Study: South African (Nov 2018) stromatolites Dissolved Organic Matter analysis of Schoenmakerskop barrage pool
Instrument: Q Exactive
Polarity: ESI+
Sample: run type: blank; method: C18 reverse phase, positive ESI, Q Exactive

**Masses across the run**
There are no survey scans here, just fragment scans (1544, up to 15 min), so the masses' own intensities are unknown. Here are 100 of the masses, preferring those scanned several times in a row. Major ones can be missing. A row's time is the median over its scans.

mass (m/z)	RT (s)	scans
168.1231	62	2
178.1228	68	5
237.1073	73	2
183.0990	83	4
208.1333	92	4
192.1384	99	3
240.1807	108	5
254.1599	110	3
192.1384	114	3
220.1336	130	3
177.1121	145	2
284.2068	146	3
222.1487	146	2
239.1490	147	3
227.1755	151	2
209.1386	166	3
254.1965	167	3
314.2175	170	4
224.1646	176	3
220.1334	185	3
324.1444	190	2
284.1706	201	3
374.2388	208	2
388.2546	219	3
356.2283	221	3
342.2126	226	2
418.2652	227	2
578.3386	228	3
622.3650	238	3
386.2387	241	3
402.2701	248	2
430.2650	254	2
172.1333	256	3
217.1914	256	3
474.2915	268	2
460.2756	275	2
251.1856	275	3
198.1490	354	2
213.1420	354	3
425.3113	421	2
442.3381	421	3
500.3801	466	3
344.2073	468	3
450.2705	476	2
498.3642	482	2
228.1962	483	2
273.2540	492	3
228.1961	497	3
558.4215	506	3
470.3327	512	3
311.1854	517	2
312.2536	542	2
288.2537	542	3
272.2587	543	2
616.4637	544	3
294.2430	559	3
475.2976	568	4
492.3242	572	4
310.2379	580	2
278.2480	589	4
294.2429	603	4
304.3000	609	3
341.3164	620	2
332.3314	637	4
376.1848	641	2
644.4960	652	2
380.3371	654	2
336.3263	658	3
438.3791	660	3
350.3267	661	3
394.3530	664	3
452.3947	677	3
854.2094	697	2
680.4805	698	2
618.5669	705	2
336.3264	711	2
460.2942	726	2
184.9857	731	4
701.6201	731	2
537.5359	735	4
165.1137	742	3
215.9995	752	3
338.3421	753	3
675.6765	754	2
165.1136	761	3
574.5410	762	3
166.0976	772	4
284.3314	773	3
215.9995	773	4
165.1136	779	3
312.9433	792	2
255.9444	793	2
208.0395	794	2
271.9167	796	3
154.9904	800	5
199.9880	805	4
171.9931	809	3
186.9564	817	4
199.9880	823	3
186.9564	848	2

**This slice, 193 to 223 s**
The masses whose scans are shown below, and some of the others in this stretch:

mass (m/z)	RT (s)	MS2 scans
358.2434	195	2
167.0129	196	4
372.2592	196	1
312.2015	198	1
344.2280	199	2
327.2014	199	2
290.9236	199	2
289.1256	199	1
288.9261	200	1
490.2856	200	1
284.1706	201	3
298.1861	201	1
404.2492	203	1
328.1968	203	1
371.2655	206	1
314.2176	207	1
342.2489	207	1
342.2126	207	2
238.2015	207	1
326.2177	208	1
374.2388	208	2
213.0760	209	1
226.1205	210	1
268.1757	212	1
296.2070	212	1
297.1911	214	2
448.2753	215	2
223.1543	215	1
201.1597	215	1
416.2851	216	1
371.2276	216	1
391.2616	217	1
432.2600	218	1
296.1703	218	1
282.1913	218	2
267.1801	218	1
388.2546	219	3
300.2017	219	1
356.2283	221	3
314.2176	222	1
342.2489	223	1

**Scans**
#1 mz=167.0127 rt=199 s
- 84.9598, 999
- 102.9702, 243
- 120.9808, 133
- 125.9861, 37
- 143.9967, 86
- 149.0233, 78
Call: Reads as inorganic or metal-containing ion.

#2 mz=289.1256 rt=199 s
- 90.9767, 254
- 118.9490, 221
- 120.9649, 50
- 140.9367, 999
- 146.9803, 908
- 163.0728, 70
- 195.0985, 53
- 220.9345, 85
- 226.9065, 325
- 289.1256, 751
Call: The ion is C11H22NaO7+. Another ion of the same compound would help confirm this. Much of the strong signal is not assigned to this ion.

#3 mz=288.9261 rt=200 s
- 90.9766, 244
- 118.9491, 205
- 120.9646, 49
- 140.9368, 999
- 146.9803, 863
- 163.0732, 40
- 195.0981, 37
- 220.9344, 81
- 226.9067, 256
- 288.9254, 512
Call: Reads as inorganic or metal-containing ion.

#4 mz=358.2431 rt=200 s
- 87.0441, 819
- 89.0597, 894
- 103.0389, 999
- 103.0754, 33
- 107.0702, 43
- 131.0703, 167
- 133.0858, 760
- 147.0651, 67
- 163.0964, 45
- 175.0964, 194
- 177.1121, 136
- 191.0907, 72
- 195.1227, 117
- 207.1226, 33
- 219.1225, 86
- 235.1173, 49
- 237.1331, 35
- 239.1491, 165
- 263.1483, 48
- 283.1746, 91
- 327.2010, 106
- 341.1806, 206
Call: Fragments: 103.0389 C4H7O3+, 89.0597 C4H9O2+, 87.0441 C4H7O2+. Best ion formula, uncertain: C15H36NO8+.

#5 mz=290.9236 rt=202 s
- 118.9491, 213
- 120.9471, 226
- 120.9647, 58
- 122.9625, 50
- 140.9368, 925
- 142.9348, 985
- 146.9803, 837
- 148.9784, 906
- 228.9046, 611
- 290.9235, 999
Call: Reads as inorganic or metal-containing ion.

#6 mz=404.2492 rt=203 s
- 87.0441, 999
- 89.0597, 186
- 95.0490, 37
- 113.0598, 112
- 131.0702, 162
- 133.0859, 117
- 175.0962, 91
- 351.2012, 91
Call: Best ion formula, uncertain: C16H38NO10+. Another ion of the same compound would help confirm this.

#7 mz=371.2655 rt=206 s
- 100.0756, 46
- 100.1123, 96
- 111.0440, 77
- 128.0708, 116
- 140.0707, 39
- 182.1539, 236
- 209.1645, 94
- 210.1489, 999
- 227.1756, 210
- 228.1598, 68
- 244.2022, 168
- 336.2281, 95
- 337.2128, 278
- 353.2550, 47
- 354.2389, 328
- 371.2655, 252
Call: Likely N'-[6-[(6-amino-6-oxohexanoyl)amino]hexyl]hexanediamide, NC(=O)CCCCC(=O)NCCCCCCNC(=O)CCCCC(N)=O (C18H34N4O4, [M+H]+).
Candidates for C18H34N4O4 [M+H]+, with the chance of each:
N'-[6-[(6-amino-6-oxohexanoyl)amino]hexyl]hexanediamide, NC(=O)CCCCC(=O)NCCCCCCNC(=O)CCCCC(N)=O: 76%
other: 24%

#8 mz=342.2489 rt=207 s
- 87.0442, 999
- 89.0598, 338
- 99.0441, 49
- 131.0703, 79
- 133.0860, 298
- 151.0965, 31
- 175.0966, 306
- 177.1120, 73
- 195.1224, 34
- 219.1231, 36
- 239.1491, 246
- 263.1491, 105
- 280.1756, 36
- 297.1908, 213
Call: Assigned ions: 297.1908 C13H29O7+, 239.1491 C10H23O6+, 175.0966 C8H15O4+, 133.0860 C6H13O3+, 89.0598 C4H9O2+, 87.0442 C4H7O2+. C15H36NO7+; most likely C15H32O7 as [M+NH4]+. No structure assigned.

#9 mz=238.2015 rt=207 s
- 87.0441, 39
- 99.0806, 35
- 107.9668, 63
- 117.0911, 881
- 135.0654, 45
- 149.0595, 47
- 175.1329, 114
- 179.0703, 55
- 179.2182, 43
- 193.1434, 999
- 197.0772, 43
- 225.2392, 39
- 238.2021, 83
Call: Assigned ions: 193.1434 C9H21O4+, 117.0911 C6H13O2+. Best ion formula, uncertain: C11H28NO4+. Likely class: Organooxygen compounds.
Candidates for C11H24O4 [M+NH4]+, with the chance of each:
1-[1-(1-ethoxypropan-2-yloxy)propan-2-yloxy]propan-2-ol, CCOCC(C)OCC(C)OCC(C)O: 12%
3-[3-(3-ethoxypropoxy)propoxy]propan-1-ol, CCOCCCOCCCOCCCO: 5%
other: 83%

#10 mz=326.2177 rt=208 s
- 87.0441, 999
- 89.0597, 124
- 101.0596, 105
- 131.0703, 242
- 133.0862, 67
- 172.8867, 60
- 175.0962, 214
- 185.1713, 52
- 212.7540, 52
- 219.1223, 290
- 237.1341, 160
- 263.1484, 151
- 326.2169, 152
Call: C14H32NO7+; most likely C14H28O7 as [M+NH4]+. No structure assigned.

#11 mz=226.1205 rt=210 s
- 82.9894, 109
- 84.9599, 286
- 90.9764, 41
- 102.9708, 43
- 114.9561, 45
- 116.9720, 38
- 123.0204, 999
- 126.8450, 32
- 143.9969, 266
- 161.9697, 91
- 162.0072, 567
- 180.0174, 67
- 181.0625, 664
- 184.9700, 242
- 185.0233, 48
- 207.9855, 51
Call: Best ion formula, uncertain: C13H17NNaO+. Another ion of the same compound would help confirm this.

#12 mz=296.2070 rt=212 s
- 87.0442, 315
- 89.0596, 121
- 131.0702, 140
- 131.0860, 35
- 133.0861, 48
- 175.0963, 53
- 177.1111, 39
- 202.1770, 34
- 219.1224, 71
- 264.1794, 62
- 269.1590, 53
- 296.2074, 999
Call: Fragment formulas: 219.1224 C10H19O5+, 133.0861 C6H13O3+, 131.0860 C10H11+, 131.0702 C6H11O3+, 89.0596 C4H9O2+, 87.0442 C4H7O2+. Best ion formula, uncertain: C13H30NO6+.

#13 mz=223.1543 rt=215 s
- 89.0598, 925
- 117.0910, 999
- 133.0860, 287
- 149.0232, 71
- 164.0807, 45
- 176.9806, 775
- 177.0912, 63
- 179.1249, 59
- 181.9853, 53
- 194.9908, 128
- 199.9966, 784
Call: [M+H]+ of C10H22O5; best candidate, uncertain: 3,6,9,12-Tetraoxatetradecan-1-ol, CCOCCOCCOCCOCCO. Likely class: Organooxygen compounds.
Candidates for C10H22O5 [M+H]+, with the chance of each:
3,6,9,12-Tetraoxatetradecan-1-ol, CCOCCOCCOCCOCCO: 56%
other: 44%

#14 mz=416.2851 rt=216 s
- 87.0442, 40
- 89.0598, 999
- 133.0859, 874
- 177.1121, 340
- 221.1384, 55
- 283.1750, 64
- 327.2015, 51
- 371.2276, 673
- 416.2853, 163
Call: C18H42NO9+; most likely C18H38O9 as [M+NH4]+. No structure assigned. Likely class: Organooxygen compounds.
Candidates for C18H38O9 [M+NH4]+, with the chance of each:
3,6,9,12,15,18,21,24-octaoxahexacosan-1-ol, CCOCCOCCOCCOCCOCCOCCOCCOCCO: 41%
other: 59%

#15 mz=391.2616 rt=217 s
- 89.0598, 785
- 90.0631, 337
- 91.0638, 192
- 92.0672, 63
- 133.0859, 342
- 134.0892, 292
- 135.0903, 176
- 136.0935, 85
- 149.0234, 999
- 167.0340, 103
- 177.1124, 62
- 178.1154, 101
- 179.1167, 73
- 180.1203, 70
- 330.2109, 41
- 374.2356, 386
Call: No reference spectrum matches. Formula candidates: C19H39N2O4S+, score 0.47. Neutral losses: NH3 to 374.2356. Low-mass fragments fit 133.0859 C6H13O3+, 89.0598 C4H9O2+. Often a marker: 133.0859 (polyethylene glycol unit), 89.0598 (polyethylene glycol unit); isomers are possible.

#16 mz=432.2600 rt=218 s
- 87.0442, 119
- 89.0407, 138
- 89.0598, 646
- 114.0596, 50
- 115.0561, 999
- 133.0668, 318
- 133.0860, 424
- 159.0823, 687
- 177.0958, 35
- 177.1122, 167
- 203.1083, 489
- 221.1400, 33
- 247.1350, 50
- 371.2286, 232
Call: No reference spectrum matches. No formula scored well. Low-mass fragments fit 133.0860 C6H13O3+, 89.0598 C4H9O2+, 87.0442 C4H7O2+. Often a marker: 133.0860 (polyethylene glycol unit), 89.0598 (polyethylene glycol unit); isomers are possible.

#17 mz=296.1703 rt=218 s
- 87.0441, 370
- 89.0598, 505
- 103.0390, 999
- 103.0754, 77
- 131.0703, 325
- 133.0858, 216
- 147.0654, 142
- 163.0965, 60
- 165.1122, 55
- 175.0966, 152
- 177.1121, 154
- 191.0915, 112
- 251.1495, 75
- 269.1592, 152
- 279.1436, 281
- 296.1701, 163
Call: Assigned product ions: 131.0703 C6H11O3+, 103.0390 C4H7O3+, 89.0598 C4H9O2+, 87.0441 C4H7O2+. [M+NH4]+ of C12H22O7; best candidate, uncertain: 1,4,7,10,13,16-hexaoxacyclooctadecan-2-one, O=C1COCCOCCOCCOCCOCCO1.
Candidates for C12H22O7 [M+NH4]+, with the chance of each:
1,4,7,10,13,16-hexaoxacyclooctadecan-2-one, O=C1COCCOCCOCCOCCOCCO1: 66%
other: 34%

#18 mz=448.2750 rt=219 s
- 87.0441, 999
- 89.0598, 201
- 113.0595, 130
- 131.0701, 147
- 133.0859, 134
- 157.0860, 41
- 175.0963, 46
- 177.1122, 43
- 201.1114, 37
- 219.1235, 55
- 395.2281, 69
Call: Best ion formula, uncertain: C18H42NO11+.

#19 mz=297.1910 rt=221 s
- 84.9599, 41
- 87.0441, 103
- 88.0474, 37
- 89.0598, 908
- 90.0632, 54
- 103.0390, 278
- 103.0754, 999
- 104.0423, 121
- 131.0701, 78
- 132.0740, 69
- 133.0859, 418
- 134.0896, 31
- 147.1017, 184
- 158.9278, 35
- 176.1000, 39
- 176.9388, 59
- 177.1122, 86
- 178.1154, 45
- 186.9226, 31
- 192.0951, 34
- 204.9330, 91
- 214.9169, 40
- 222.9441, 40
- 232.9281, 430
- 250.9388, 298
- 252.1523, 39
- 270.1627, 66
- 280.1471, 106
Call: [M+H]+ of C13H28O7; best candidate, uncertain: hexaethylene glycol monomethyl ether, COCCOCCOCCOCCOCCOCCO.
Candidates for C13H28O7 [M+H]+, with the chance of each:
hexaethylene glycol monomethyl ether, COCCOCCOCCOCCOCCOCCO: 67%
other: 33%

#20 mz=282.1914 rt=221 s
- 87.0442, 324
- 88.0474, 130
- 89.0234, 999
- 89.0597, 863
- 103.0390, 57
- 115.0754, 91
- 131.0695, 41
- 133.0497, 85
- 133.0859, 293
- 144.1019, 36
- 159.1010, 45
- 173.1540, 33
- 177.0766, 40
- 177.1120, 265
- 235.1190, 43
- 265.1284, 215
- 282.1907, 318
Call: Best ion formula, uncertain: C12H28NO6+.

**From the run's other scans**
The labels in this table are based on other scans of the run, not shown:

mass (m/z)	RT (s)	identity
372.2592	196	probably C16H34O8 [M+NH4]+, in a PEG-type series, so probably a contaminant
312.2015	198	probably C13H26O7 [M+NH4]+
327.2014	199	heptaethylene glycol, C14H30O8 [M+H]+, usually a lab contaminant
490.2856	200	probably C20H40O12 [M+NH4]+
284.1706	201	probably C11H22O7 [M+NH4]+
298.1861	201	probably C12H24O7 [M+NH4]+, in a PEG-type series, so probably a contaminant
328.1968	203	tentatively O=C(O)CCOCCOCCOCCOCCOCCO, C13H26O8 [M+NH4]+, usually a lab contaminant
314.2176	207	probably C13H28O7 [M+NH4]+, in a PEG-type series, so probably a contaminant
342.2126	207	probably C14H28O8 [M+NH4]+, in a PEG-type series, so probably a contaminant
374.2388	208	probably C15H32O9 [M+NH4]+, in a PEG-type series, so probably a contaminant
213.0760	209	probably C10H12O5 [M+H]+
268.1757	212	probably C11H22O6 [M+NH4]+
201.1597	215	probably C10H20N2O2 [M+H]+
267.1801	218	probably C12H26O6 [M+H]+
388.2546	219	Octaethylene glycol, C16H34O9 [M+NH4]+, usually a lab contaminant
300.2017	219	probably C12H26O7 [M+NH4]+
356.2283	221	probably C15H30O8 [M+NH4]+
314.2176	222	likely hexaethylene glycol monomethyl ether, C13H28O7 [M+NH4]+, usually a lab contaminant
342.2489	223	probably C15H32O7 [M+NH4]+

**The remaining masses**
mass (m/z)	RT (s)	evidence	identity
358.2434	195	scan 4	tentatively C15H36NO8+, in a PEG-type series, so probably a contaminant
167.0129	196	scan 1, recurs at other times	probably an inorganic or metal-containing ion (perhaps background, or a peak's tail)
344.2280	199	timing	probably [M+NH4]+ of the molecule that gives 327.2014 (heptaethylene glycol), usually a lab contaminant
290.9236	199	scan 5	probably an inorganic or metal-containing ion
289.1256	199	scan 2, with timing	probably [M+Na]+ of the molecule that gives 284.1706 (C11H22O7)
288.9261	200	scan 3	probably an inorganic or metal-containing ion
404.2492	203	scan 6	tentatively C16H38NO10+, in a PEG-type series, so probably a contaminant
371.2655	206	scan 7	likely N'-[6-[(6-amino-6-oxohexanoyl)amino]hexyl]hexanediamide, C18H34N4O4 [M+H]+, usually a lab contaminant
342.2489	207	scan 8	probably C15H32O7 [M+NH4]+
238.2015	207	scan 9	tentatively C11H28NO4+
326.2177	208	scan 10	probably C14H28O7 [M+NH4]+, in a PEG-type series, so probably a contaminant
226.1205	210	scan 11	tentatively C13H17NNaO+
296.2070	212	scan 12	tentatively C13H30NO6+
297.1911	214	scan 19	tentatively hexaethylene glycol monomethyl ether, C13H28O7 [M+H]+, usually a lab contaminant
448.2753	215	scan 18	tentatively C18H42NO11+, in a PEG-type series, so probably a contaminant
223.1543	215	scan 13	tentatively 3,6,9,12-Tetraoxatetradecan-1-ol, C10H22O5 [M+H]+, usually a lab contaminant
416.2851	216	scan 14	probably C18H38O9 [M+NH4]+, in a PEG-type series, so probably a contaminant
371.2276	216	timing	probably [M+H]+ of the molecule that gives 388.2546 (Octaethylene glycol), usually a lab contaminant
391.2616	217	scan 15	unknown
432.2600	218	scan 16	unknown
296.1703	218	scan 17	tentatively 1,4,7,10,13,16-hexaoxacyclooctadecan-2-one, C12H22O7 [M+NH4]+, usually a lab contaminant
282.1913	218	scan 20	tentatively C12H28NO6+, in a PEG-type series, so probably a contaminant

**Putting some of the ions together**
- At 199 s, 2 masses probably come from one molecule, heptaethylene glycol (C14H30O8), usually a lab contaminant: 327.2014 [M+H]+ and 344.2280 [M+NH4]+.
- At 201 s, 2 masses probably come from one molecule, C11H22O7: 284.1706 [M+NH4]+ and 289.1256 [M+Na]+.
- At 219 s, 2 masses probably come from one molecule, Octaethylene glycol (C16H34O9), usually a lab contaminant: 388.2546 [M+NH4]+ and 371.2276 [M+H]+.